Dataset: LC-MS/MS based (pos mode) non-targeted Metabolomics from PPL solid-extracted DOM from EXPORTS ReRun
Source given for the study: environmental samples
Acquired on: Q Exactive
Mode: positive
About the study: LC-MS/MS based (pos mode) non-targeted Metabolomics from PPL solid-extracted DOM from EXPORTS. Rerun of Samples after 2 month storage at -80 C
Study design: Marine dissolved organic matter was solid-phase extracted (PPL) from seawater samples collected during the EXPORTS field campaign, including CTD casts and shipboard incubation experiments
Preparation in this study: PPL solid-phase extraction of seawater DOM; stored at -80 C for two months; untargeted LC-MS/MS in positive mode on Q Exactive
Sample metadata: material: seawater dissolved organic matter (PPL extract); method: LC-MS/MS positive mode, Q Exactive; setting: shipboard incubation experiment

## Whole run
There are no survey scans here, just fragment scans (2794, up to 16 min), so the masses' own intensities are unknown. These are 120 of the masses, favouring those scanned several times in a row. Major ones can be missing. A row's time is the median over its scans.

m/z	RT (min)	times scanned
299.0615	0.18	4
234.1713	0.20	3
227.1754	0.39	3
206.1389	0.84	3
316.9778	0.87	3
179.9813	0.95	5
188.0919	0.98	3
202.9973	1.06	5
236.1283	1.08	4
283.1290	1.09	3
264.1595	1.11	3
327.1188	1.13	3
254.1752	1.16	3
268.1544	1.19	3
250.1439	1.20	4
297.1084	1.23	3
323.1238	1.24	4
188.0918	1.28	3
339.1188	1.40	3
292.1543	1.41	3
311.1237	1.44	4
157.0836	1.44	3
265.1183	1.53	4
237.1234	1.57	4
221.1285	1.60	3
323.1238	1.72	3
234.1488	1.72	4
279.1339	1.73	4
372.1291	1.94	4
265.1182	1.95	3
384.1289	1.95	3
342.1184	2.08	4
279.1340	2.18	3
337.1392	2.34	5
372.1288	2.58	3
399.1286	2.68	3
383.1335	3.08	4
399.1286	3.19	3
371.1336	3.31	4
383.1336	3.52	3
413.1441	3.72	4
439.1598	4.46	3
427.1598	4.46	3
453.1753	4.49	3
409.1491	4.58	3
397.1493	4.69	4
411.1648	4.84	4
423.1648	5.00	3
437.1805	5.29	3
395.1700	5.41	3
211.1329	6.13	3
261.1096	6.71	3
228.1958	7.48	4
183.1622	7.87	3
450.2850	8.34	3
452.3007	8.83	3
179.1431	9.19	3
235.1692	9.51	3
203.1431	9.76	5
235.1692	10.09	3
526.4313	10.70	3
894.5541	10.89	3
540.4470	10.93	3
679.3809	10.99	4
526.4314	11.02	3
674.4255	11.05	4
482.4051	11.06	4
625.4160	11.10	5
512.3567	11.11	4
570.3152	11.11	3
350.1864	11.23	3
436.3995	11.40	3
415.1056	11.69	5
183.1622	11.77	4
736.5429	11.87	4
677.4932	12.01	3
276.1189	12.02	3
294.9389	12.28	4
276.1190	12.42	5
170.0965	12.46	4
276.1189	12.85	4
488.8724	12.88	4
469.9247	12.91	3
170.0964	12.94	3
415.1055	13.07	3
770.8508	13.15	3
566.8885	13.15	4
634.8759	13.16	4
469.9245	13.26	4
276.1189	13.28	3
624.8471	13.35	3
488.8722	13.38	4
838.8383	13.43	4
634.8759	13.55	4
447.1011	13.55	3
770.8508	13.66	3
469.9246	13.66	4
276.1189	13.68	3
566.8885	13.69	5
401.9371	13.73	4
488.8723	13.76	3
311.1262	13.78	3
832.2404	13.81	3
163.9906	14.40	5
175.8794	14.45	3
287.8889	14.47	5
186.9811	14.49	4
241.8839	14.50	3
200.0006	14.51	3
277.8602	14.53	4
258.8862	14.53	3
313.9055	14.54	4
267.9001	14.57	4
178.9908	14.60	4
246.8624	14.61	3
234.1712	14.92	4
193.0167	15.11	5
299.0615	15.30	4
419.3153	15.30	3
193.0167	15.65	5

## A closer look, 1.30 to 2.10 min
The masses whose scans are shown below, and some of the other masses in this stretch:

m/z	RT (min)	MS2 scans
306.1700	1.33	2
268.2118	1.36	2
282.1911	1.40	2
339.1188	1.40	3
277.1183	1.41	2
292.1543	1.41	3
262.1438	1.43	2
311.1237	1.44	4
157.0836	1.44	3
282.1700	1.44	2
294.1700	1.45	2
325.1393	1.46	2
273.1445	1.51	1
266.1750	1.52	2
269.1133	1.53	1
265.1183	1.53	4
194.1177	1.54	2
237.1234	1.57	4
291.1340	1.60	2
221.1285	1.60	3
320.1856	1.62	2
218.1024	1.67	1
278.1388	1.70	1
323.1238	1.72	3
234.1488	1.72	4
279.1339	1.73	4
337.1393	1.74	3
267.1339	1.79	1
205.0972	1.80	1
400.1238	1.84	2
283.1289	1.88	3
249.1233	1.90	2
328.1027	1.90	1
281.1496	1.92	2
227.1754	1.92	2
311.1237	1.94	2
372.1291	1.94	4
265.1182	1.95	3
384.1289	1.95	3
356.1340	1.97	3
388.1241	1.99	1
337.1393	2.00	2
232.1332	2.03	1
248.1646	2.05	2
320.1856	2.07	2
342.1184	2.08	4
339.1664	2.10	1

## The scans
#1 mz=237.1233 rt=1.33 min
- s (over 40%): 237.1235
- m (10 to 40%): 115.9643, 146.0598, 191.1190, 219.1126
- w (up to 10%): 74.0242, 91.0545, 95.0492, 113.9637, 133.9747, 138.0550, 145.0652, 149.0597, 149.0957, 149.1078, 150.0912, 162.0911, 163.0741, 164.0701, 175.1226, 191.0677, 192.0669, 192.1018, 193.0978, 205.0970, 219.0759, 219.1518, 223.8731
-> Composition C12H17N2O3+; not identified further. Estimated probability 0.99.
Annotated peaks: m/z 74.0242 C2H4NO2+ | m/z 91.0545 C7H7+ | m/z 95.0492 C6H7O+ | m/z 138.0550 C7H8NO2+ loss of C5H9NO | m/z 145.0652 C10H9O+ loss of C2H8N2O2 | m/z 146.0598 C9H8NO+ loss of C3H9NO2 | m/z 149.0597 C9H9O2+ loss of C3H8N2O | m/z 149.0957 C10H13O+ loss of C2H4N2O2 | m/z 149.1078 C9H13N2+ loss of C3H4O3 | m/z 150.0912 C9H12NO+ loss of C3H5NO2 | m/z 162.0911 C10H12NO+ loss of C2H5NO2 | m/z 164.0701 C9H10NO2+ loss of C3H7NO | m/z 175.1226 C11H15N2+ loss of CH2O3 | m/z 191.1190 C11H15N2O+ loss of CH2O2 | m/z 192.0669 C10H10NO3+ loss of C2H7N | m/z 192.1018 C11H14NO2+ loss of CH3NO | m/z 193.0978 C10H13N2O2+ loss of C2H4O | m/z 205.0970 C11H13N2O2+ loss of CH4O | m/z 219.1126 C12H15N2O2+ loss of H2O | m/z 237.1235 C12H17N2O3+ (precursor)

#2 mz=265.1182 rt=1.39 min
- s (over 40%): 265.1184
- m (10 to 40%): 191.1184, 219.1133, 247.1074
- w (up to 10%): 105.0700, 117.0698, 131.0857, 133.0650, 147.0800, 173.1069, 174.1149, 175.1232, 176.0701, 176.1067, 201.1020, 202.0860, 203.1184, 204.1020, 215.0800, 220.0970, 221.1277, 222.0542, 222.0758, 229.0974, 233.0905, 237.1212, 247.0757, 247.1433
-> Composition C13H17N2O4+; not identified further. Estimated probability 1.00.
Annotated peaks: m/z 105.0700 C8H9+ | m/z 117.0698 C9H9+ | m/z 131.0857 C10H11+ | m/z 133.0650 C9H9O+ | m/z 147.0800 C10H11O+ | m/z 173.1069 C11H13N2+ loss of C2H4O4 | m/z 174.1149 C11H14N2+• | m/z 175.1232 C11H15N2+ loss of C2H2O4 | m/z 176.0701 C10H10NO2+ loss of C3H7NO2 | m/z 176.1067 C11H14NO+ loss of C2H3NO3 | m/z 191.1184 C11H15N2O+ loss of C2H2O3 | m/z 201.1020 C12H13N2O+ loss of CH2O2 + H2O | m/z 202.0860 C12H12NO2+ loss of CH5NO2 | m/z 203.1184 C12H15N2O+ loss of CH2O3 | m/z 204.1020 C12H14NO2+ loss of CH3NO2 | m/z 219.1133 C12H15N2O2+ loss of CH2O2 | m/z 220.0970 C12H14NO3+ loss of CH3NO | m/z 222.0758 C11H12NO4+ loss of C2H5N | m/z 229.0974 C13H13N2O2+ loss of 2 H2O | m/z 247.1074 C13H15N2O3+ loss of H2O | m/z 265.1184 C13H17N2O4+ (precursor)

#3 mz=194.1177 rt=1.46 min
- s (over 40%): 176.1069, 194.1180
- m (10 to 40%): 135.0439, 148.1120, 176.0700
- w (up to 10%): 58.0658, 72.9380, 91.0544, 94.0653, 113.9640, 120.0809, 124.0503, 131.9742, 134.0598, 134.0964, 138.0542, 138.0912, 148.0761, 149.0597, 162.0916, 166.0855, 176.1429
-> Composition C11H16NO2+; not identified further. Estimated probability 1.00.
Annotated peaks: m/z 58.0658 C3H8N+ | m/z 91.0544 C7H7+ | m/z 94.0653 C6H8N+ | m/z 120.0809 C8H10N+ loss of C3H6O2 | m/z 134.0598 C8H8NO+ loss of C3H8O | m/z 134.0964 C9H12N+ loss of C2H4O2 | m/z 135.0439 C8H7O2+ loss of C3H9N | m/z 138.0912 C8H12NO+ loss of C3H4O | m/z 148.0761 C9H10NO+ loss of C2H6O | m/z 148.1120 C10H14N+ loss of CH2O2 | m/z 149.0597 C9H9O2+ loss of C2H7N | m/z 162.0916 C10H12NO+ loss of CH4O | m/z 176.1069 C11H14NO+ loss of H2O | m/z 194.1180 C11H16NO2+ (precursor)

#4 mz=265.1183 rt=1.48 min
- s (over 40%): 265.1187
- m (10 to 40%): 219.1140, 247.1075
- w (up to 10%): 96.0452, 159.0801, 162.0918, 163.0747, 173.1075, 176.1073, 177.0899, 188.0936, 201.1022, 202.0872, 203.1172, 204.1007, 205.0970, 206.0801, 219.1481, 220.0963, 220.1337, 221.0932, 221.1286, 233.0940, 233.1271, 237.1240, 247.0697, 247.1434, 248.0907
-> Composition C13H17N2O4+; not identified further. Estimated probability 0.99.
Annotated peaks: m/z 96.0452 C5H6NO+ | m/z 159.0801 C11H11O+ | m/z 162.0918 C10H12NO+ | m/z 173.1075 C11H13N2+ loss of C2H4O4 | m/z 176.1073 C11H14NO+ loss of C2H3NO3 | m/z 201.1022 C12H13N2O+ loss of CH2O2 + H2O | m/z 202.0872 C12H12NO2+ loss of CH5NO2 | m/z 205.0970 C11H13N2O2+ loss of C2H4O2 | m/z 219.1140 C12H15N2O2+ loss of CH2O2 | m/z 220.0963 C12H14NO3+ loss of CH3NO | m/z 221.0932 C11H13N2O3+ loss of C2H4O | m/z 221.1286 C12H17N2O2+ loss of CO2 | m/z 237.1240 C12H17N2O3+ loss of CO | m/z 247.1075 C13H15N2O3+ loss of H2O | m/z 265.1187 C13H17N2O4+ (precursor)

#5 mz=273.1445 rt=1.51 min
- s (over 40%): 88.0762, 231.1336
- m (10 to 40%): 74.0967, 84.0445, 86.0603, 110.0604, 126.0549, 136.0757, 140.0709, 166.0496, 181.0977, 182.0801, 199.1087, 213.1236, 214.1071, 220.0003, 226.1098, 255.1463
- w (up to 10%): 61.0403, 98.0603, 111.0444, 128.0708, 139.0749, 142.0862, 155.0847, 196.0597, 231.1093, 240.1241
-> Best ion formula, uncertain: C12H21N2O5+. Estimated probability 0.78.
Annotated peaks: m/z 74.0967 C4H12N+ | m/z 84.0445 C4H6NO+ | m/z 86.0603 C4H8NO+ | m/z 88.0762 C4H10NO+ | m/z 98.0603 C5H8NO+ | m/z 110.0604 C6H8NO+ | m/z 111.0444 C6H7O2+ | m/z 126.0549 C6H8NO2+ | m/z 128.0708 C6H10NO2+ | m/z 136.0757 C8H10NO+ | m/z 139.0749 C8H11O2+ | m/z 140.0709 C7H10NO2+ | m/z 142.0862 C7H12NO2+ | m/z 181.0977 C9H13N2O2+ loss of C3H8O3 | m/z 199.1087 C9H15N2O3+ loss of C3H6O2 | m/z 213.1236 C10H17N2O3+ loss of C2H4O2 | m/z 214.1071 C10H16NO4+ loss of C2H5NO | m/z 231.1336 C10H19N2O4+ loss of C2H2O

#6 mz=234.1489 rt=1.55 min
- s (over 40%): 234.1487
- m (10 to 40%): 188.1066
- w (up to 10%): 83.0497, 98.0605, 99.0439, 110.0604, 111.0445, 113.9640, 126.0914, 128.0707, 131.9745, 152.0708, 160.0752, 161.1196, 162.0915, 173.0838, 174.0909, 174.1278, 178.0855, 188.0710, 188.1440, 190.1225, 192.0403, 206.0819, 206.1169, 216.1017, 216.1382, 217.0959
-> Composition C14H20NO2+; not identified further. Estimated probability 0.99.
Annotated peaks: m/z 83.0497 C5H7O+ | m/z 98.0605 C5H8NO+ | m/z 99.0439 C5H7O2+ | m/z 110.0604 C6H8NO+ | m/z 111.0445 C6H7O2+ | m/z 126.0914 C7H12NO+ | m/z 128.0707 C6H10NO2+ | m/z 152.0708 C8H10NO2+ loss of C6H10 | m/z 160.0752 C10H10NO+ loss of C4H10O | m/z 162.0915 C10H12NO+ loss of C4H8O | m/z 174.0909 C11H12NO+ loss of C3H8O | m/z 174.1278 C12H16N+ loss of C2H4O2 | m/z 188.1066 C12H14NO+ loss of C2H6O | m/z 188.1440 C13H18N+ loss of CH2O2 | m/z 190.1225 C12H16NO+ loss of C2H4O | m/z 216.1382 C14H18NO+ loss of H2O | m/z 234.1487 C14H20NO2+ (precursor)

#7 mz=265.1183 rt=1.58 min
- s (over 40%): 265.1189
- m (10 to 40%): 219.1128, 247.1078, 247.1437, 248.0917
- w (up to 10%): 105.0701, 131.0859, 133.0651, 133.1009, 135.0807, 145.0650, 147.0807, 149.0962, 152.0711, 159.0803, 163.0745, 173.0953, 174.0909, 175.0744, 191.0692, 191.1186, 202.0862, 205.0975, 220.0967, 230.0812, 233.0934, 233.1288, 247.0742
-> Composition C13H17N2O4+; not identified further. Estimated probability 0.95.
Annotated peaks: m/z 105.0701 C8H9+ | m/z 131.0859 C10H11+ | m/z 133.0651 C9H9O+ | m/z 133.1009 C10H13+ | m/z 135.0807 C9H11O+ | m/z 145.0650 C10H9O+ | m/z 147.0807 C10H11O+ | m/z 149.0962 C10H13O+ | m/z 152.0711 C8H10NO2+ | m/z 159.0803 C11H11O+ | m/z 174.0909 C11H12NO+ loss of C2H5NO3 | m/z 191.1186 C11H15N2O+ loss of C2H2O3 | m/z 202.0862 C12H12NO2+ loss of CH5NO2 | m/z 205.0975 C11H13N2O2+ loss of C2H4O2 | m/z 219.1128 C12H15N2O2+ loss of CH2O2 | m/z 220.0967 C12H14NO3+ loss of CH3NO | m/z 230.0812 C13H12NO3+ loss of H2O + NH3 | m/z 233.0934 C12H13N2O3+ loss of CH4O | m/z 247.1078 C13H15N2O3+ loss of H2O | m/z 248.0917 C13H14NO4+ loss of NH3 | m/z 265.1189 C13H17N2O4+ (precursor)

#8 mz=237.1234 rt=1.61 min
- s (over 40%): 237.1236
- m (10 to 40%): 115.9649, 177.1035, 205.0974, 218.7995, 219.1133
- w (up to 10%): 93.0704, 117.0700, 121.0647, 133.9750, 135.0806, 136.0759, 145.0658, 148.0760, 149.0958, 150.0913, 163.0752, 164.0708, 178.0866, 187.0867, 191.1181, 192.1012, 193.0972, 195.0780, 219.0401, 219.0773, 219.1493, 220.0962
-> Composition C12H17N2O3+; not identified further. Estimated probability 0.98.
Annotated peaks: m/z 93.0704 C7H9+ | m/z 117.0700 C9H9+ | m/z 121.0647 C8H9O+ | m/z 135.0806 C9H11O+ | m/z 136.0759 C8H10NO+ | m/z 145.0658 C10H9O+ loss of C2H8N2O2 | m/z 148.0760 C9H10NO+ loss of C3H7NO2 | m/z 149.0958 C10H13O+ loss of C2H4N2O2 | m/z 150.0913 C9H12NO+ loss of C3H5NO2 | m/z 163.0752 C10H11O2+ loss of C2H6N2O | m/z 164.0708 C9H10NO2+ loss of C3H7NO | m/z 177.1035 C10H13N2O+ loss of C2H4O2 | m/z 178.0866 C10H12NO2+ loss of C2H5NO | m/z 187.0867 C11H11N2O+ | m/z 191.1181 C11H15N2O+ loss of CH2O2 | m/z 193.0972 C10H13N2O2+ loss of C2H4O | m/z 205.0974 C11H13N2O2+ loss of CH4O | m/z 219.1133 C12H15N2O2+ loss of H2O | m/z 237.1236 C12H17N2O3+ (precursor)

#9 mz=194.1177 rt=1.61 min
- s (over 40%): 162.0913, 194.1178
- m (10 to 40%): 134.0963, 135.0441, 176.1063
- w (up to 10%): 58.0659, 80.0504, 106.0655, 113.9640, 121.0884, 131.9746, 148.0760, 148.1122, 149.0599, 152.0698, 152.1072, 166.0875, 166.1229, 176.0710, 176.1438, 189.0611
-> Composition C11H16NO2+; not identified further. Estimated probability 1.00.
Annotated peaks: m/z 58.0659 C3H8N+ | m/z 80.0504 C5H6N+ | m/z 106.0655 C7H8N+ loss of C4H8O2 | m/z 134.0963 C9H12N+ loss of C2H4O2 | m/z 135.0441 C8H7O2+ loss of C3H9N | m/z 148.0760 C9H10NO+ loss of C2H6O | m/z 148.1122 C10H14N+ loss of CH2O2 | m/z 149.0599 C9H9O2+ loss of C2H7N | m/z 152.1072 C9H14NO+ loss of C2H2O | m/z 162.0913 C10H12NO+ loss of CH4O | m/z 166.0875 C9H12NO2+ loss of C2H4 | m/z 166.1229 C10H16NO+ loss of CO | m/z 194.1178 C11H16NO2+ (precursor)

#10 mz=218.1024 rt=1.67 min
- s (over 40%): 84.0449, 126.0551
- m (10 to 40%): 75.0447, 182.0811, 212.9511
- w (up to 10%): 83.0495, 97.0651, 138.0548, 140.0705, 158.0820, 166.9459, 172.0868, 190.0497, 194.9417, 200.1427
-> Composition C9H16NO5+; not identified further. Estimated probability 0.99.
Annotated peaks: m/z 75.0447 C3H7O2+ | m/z 83.0495 C5H7O+ | m/z 84.0449 C4H6NO+ | m/z 97.0651 C6H9O+ | m/z 126.0551 C6H8NO2+ loss of C3H8O3 | m/z 138.0548 C7H8NO2+ | m/z 140.0705 C7H10NO2+ loss of C2H6O3 | m/z 158.0820 C7H12NO3+ loss of C2H4O2 | m/z 182.0811 C9H12NO3+ loss of 2 H2O
Candidates for C9H17NO6 [M+H-H2O]+, with the chance of each: 16% COCC1OC(O)C(NC(C)=O)C(O)C1O | 5% COC1C(CO)OC(O)C(NC(C)=O)C1O | 3% COC1C(O)C(CO)OC(O)C1NC(C)=O | 76% none of these

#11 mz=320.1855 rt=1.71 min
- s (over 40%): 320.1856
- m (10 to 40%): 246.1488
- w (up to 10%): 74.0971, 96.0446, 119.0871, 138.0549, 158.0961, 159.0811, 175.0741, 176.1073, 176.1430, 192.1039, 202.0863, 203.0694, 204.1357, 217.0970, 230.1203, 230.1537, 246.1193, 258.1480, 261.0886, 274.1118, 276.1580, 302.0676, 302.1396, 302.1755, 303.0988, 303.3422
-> Composition C18H26NO4+; not identified further. Estimated probability 0.96.
Annotated peaks: m/z 74.0971 C4H12N+ | m/z 96.0446 C5H6NO+ | m/z 138.0549 C7H8NO2+ | m/z 158.0961 C11H12N+ | m/z 159.0811 C11H11O+ | m/z 176.1073 C11H14NO+ | m/z 176.1430 C12H18N+ | m/z 202.0863 C12H12NO2+ | m/z 230.1537 C15H20NO+ loss of C3H6O3 | m/z 246.1488 C15H20NO2+ loss of C3H6O2 | m/z 302.1755 C18H24NO3+ loss of H2O | m/z 320.1856 C18H26NO4+ (precursor)

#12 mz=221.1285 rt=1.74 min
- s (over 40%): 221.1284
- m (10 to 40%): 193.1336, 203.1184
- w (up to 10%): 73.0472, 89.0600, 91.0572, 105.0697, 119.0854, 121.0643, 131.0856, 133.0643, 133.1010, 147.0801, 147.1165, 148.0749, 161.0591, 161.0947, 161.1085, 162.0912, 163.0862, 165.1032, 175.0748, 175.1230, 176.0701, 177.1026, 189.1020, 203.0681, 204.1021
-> Composition C12H17N2O2+; not identified further. Estimated probability 0.98.
Annotated peaks: m/z 105.0697 C8H9+ | m/z 119.0854 C9H11+ | m/z 121.0643 C8H9O+ | m/z 131.0856 C10H11+ loss of C2H6N2O2 | m/z 133.0643 C9H9O+ loss of C3H8N2O | m/z 133.1010 C10H13+ loss of C2H4N2O2 | m/z 147.0801 C10H11O+ loss of C2H6N2O | m/z 147.1165 C11H15+ loss of CH2N2O2 | m/z 161.1085 C10H13N2+ loss of C2H4O2 | m/z 162.0912 C10H12NO+ loss of C2H5NO | m/z 163.0862 C9H11N2O+ loss of C3H6O | m/z 165.1032 C9H13N2O+ loss of C3H4O | m/z 175.0748 C11H11O2+ loss of CH6N2 | m/z 175.1230 C11H15N2+ loss of CH2O2 | m/z 176.0701 C10H10NO2+ loss of C2H7N | m/z 177.1026 C10H13N2O+ loss of C2H4O | m/z 189.1020 C11H13N2O+ loss of CH4O | m/z 193.1336 C11H17N2O+ loss of CO | m/z 203.1184 C12H15N2O+ loss of H2O | m/z 204.1021 C12H14NO2+ loss of NH3 | m/z 221.1284 C12H17N2O2+ (precursor)

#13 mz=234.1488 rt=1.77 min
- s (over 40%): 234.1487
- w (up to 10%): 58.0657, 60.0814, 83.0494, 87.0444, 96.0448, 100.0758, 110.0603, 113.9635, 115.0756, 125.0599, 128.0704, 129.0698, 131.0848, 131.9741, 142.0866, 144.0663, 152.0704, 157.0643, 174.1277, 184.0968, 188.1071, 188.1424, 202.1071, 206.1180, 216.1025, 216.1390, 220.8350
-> Composition C14H20NO2+; not identified further. Estimated probability 0.94.
Annotated peaks: m/z 58.0657 C3H8N+ | m/z 60.0814 C3H10N+ | m/z 83.0494 C5H7O+ | m/z 87.0444 C4H7O2+ | m/z 96.0448 C5H6NO+ | m/z 100.0758 C5H10NO+ | m/z 110.0603 C6H8NO+ | m/z 115.0756 C6H11O2+ | m/z 125.0599 C7H9O2+ | m/z 128.0704 C6H10NO2+ | m/z 129.0698 C10H9+ | m/z 131.0848 C10H11+ | m/z 142.0866 C7H12NO2+ loss of C7H8 | m/z 152.0704 C8H10NO2+ loss of C6H10 | m/z 157.0643 C11H9O+ | m/z 174.1277 C12H16N+ loss of C2H4O2 | m/z 188.1071 C12H14NO+ loss of C2H6O | m/z 206.1180 C12H16NO2+ loss of C2H4 | m/z 216.1390 C14H18NO+ loss of H2O | m/z 234.1487 C14H20NO2+ (precursor)

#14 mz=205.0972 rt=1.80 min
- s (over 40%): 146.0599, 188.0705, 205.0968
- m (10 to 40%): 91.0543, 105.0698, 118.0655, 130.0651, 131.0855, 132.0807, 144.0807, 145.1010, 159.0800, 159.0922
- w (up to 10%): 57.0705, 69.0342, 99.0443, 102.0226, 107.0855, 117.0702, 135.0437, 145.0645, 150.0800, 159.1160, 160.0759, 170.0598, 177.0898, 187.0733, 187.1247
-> Formula C11H12N2O2, ion [M+H]+. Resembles Tryptophan (c1[nH]c2ccccc2c1CC(N)C(=O)O) but not peak for peak; possibly an isomer. The spectrum does not separate it from O=C(O)CNCc1c[nH]c2ccccc12. (Organoheterocyclic compounds > Indoles and derivatives).
Annotated peaks: m/z 91.0543 C7H7+ | m/z 117.0702 C9H9+ loss of C2H4N2O2 | m/z 118.0655 C8H8N+ loss of C3H5NO2 | m/z 130.0651 C9H8N+ loss of C2H5NO2 | m/z 132.0807 C9H10N+ loss of C2H3NO2 | m/z 144.0807 C10H10N+ loss of CH3NO2 | m/z 146.0599 C9H8NO+ loss of C2H5NO | m/z 159.0922 C10H11N2+ loss of CH2O2 | m/z 160.0759 C10H10NO+ loss of CH3NO | m/z 170.0598 C11H8NO+ loss of H2O + NH3 | m/z 188.0705 C11H10NO2+ loss of NH3 | m/z 205.0968 C11H13N2O2+ (precursor)

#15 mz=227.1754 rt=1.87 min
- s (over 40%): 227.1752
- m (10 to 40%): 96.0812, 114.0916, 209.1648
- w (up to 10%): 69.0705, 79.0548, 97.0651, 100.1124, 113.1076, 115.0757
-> Composition C12H23N2O2+; not identified further. Estimated probability 0.99.
Annotated peaks: m/z 69.0705 C5H9+ | m/z 79.0548 C6H7+ | m/z 96.0812 C6H10N+ | m/z 97.0651 C6H9O+ | m/z 100.1124 C6H14N+ | m/z 113.1076 C6H13N2+ | m/z 114.0916 C6H12NO+ | m/z 115.0757 C6H11O2+ | m/z 209.1648 C12H21N2O+ loss of H2O | m/z 227.1752 C12H23N2O2+ (precursor)

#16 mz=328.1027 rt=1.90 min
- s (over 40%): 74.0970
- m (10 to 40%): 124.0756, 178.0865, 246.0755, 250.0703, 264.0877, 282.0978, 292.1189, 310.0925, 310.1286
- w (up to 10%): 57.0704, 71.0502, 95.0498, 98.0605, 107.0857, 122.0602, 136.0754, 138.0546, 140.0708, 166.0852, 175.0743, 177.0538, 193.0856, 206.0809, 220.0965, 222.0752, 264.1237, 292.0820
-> C14H18NO8+; most likely C14H17NO8 as [M+H]+. No structure assigned. Estimated probability 0.94.
Annotated peaks: m/z 57.0704 C4H9+ | m/z 71.0502 C4H7O+ | m/z 74.0970 C4H12N+ | m/z 95.0498 C6H7O+ | m/z 98.0605 C5H8NO+ | m/z 107.0857 C8H11+ | m/z 122.0602 C7H8NO+ | m/z 124.0756 C7H10NO+ | m/z 136.0754 C8H10NO+ | m/z 138.0546 C7H8NO2+ | m/z 140.0708 C7H10NO2+ | m/z 178.0865 C10H12NO2+ | m/z 193.0856 C11H13O3+ | m/z 206.0809 C11H12NO3+ | m/z 220.0965 C12H14NO3+ | m/z 264.0877 C13H14NO5+ loss of CH2O2 + H2O | m/z 282.0978 C13H16NO6+ loss of CH2O2 | m/z 292.0820 C14H14NO6+ loss of 2 H2O | m/z 310.0925 C14H16NO7+ loss of H2O
Candidates for C14H17NO8 [M+H]+, with the chance of each: 16% Acetaminophen glucuronide, CC(=O)Nc1ccc(OC2OC(C(=O)O)C(O)C(O)C2O)cc1 | 84% none of these

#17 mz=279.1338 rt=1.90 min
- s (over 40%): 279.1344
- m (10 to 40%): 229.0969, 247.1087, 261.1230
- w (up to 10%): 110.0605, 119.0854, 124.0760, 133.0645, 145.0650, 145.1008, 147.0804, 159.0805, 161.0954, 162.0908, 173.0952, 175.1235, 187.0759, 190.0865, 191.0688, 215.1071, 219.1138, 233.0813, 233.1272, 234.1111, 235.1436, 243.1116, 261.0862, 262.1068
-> Composition C14H19N2O4+; not identified further. Estimated probability 0.95.
Annotated peaks: m/z 110.0605 C6H8NO+ | m/z 119.0854 C9H11+ | m/z 124.0760 C7H10NO+ | m/z 133.0645 C9H9O+ | m/z 145.0650 C10H9O+ | m/z 145.1008 C11H13+ | m/z 147.0804 C10H11O+ | m/z 159.0805 C11H11O+ | m/z 162.0908 C10H12NO+ | m/z 175.1235 C11H15N2+ | m/z 187.0759 C12H11O2+ loss of C2H8N2O2 | m/z 190.0865 C11H12NO2+ loss of C3H7NO2 | m/z 219.1138 C12H15N2O2+ loss of C2H4O2 | m/z 229.0969 C13H13N2O2+ | m/z 233.0813 C13H13O4+ loss of CH6N2 | m/z 247.1087 C13H15N2O3+ loss of CH4O | m/z 261.1230 C14H17N2O3+ loss of H2O | m/z 279.1344 C14H19N2O4+ (precursor)

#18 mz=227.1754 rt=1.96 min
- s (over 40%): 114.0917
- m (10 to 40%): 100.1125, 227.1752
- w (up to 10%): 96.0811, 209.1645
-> Composition C12H23N2O2+; not identified further. Estimated probability 0.99.
Annotated peaks: m/z 96.0811 C6H10N+ | m/z 100.1125 C6H14N+ | m/z 114.0917 C6H12NO+ | m/z 209.1645 C12H21N2O+ loss of H2O | m/z 227.1752 C12H23N2O2+ (precursor)

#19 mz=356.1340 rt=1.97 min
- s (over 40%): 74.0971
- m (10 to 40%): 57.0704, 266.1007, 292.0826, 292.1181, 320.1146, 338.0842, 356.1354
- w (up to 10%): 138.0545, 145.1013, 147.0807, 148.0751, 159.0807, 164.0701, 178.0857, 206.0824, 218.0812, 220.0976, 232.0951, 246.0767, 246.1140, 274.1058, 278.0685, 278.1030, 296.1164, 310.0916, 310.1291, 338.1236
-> Composition C16H22NO8+; not identified further. Estimated probability 0.94.
Annotated peaks: m/z 57.0704 C4H9+ | m/z 74.0971 C4H12N+ | m/z 138.0545 C7H8NO2+ | m/z 145.1013 C11H13+ | m/z 147.0807 C10H11O+ | m/z 148.0751 C9H10NO+ | m/z 159.0807 C11H11O+ | m/z 164.0701 C9H10NO2+ | m/z 178.0857 C10H12NO2+ | m/z 206.0824 C11H12NO3+ | m/z 218.0812 C12H12NO3+ | m/z 220.0976 C12H14NO3+ | m/z 246.0767 C13H12NO4+ | m/z 246.1140 C14H16NO3+ | m/z 278.1030 C14H16NO5+ loss of C2H6O3 | m/z 292.0826 C14H14NO6+ | m/z 292.1181 C15H18NO5+ loss of CH2O2 + H2O | m/z 310.1291 C15H20NO6+ loss of CH2O2 | m/z 338.1236 C16H20NO7+ loss of H2O | m/z 356.1354 C16H22NO8+ (precursor)

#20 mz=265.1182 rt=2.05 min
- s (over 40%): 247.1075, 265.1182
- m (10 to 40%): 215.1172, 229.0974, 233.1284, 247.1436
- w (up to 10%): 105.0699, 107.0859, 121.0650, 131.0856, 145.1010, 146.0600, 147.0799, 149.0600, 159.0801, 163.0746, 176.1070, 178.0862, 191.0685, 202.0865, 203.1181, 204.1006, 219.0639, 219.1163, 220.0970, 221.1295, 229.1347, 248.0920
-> Composition C13H17N2O4+; not identified further. Estimated probability 0.99.
Annotated peaks: m/z 105.0699 C8H9+ | m/z 107.0859 C8H11+ | m/z 121.0650 C8H9O+ | m/z 131.0856 C10H11+ | m/z 145.1010 C11H13+ | m/z 146.0600 C9H8NO+ | m/z 147.0799 C10H11O+ | m/z 149.0600 C9H9O2+ | m/z 159.0801 C11H11O+ | m/z 176.1070 C11H14NO+ loss of C2H3NO3 | m/z 178.0862 C10H12NO2+ loss of C3H5NO2 | m/z 202.0865 C12H12NO2+ loss of CH5NO2 | m/z 203.1181 C12H15N2O+ loss of CH2O3 | m/z 220.0970 C12H14NO3+ loss of CH3NO | m/z 221.1295 C12H17N2O2+ loss of CO2 | m/z 229.0974 C13H13N2O2+ loss of 2 H2O | m/z 247.1075 C13H15N2O3+ loss of H2O | m/z 248.0920 C13H14NO4+ loss of NH3 | m/z 265.1182 C13H17N2O4+ (precursor)

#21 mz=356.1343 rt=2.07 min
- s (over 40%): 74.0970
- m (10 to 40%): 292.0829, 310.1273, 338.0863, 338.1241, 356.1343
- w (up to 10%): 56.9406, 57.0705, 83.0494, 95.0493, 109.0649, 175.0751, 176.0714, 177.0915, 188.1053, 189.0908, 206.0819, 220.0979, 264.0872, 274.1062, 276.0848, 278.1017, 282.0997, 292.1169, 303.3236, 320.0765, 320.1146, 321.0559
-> Composition C16H22NO8+; not identified further. Estimated probability 0.94.
Annotated peaks: m/z 57.0705 C4H9+ | m/z 74.0970 C4H12N+ | m/z 83.0494 C5H7O+ | m/z 95.0493 C6H7O+ | m/z 109.0649 C7H9O+ | m/z 175.0751 C11H11O2+ | m/z 176.0714 C10H10NO2+ | m/z 177.0915 C11H13O2+ | m/z 189.0908 C12H13O2+ | m/z 206.0819 C11H12NO3+ | m/z 220.0979 C12H14NO3+ | m/z 264.0872 C13H14NO5+ loss of C3H8O3 | m/z 292.0829 C14H14NO6+ | m/z 320.1146 C16H18NO6+ loss of 2 H2O | m/z 338.1241 C16H20NO7+ loss of H2O | m/z 356.1343 C16H22NO8+ (precursor)

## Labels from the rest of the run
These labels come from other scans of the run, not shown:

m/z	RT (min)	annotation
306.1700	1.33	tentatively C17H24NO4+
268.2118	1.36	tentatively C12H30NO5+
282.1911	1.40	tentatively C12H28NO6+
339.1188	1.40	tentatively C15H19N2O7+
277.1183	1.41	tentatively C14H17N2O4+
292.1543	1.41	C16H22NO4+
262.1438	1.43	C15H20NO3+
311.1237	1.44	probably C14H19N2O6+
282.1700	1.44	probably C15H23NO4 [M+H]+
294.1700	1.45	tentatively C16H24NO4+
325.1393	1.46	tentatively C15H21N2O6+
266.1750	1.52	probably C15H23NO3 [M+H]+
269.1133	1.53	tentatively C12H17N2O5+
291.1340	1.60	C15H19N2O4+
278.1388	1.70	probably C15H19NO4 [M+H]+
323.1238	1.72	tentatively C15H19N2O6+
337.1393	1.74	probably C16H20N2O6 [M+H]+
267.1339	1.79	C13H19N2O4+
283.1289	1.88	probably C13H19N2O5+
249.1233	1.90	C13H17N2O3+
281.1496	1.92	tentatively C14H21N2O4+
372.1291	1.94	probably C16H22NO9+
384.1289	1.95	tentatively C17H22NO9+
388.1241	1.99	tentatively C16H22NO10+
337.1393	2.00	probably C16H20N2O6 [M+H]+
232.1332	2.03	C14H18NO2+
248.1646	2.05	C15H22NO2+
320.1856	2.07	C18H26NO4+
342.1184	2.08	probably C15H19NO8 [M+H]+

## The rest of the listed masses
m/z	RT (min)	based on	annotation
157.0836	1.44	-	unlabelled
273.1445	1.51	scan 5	tentatively C12H21N2O5+
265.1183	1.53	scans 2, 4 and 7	C13H17N2O4+
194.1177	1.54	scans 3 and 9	C11H16NO2+
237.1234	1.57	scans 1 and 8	C12H17N2O3+
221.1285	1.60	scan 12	C12H17N2O2+
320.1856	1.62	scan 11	C18H26NO4+
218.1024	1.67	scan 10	C9H16NO5+
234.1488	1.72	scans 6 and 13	C14H20NO2+
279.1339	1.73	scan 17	C14H19N2O4+
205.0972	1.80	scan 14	tentatively Tryptophan or an isomer, C11H12N2O2 [M+H]+
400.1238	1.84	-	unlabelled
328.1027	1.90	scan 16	probably C14H17NO8 [M+H]+
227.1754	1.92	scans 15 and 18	C12H23N2O2+
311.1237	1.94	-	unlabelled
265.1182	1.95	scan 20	C13H17N2O4+
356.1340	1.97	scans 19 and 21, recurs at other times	C16H22NO8+ (perhaps background, or a peak's tail)
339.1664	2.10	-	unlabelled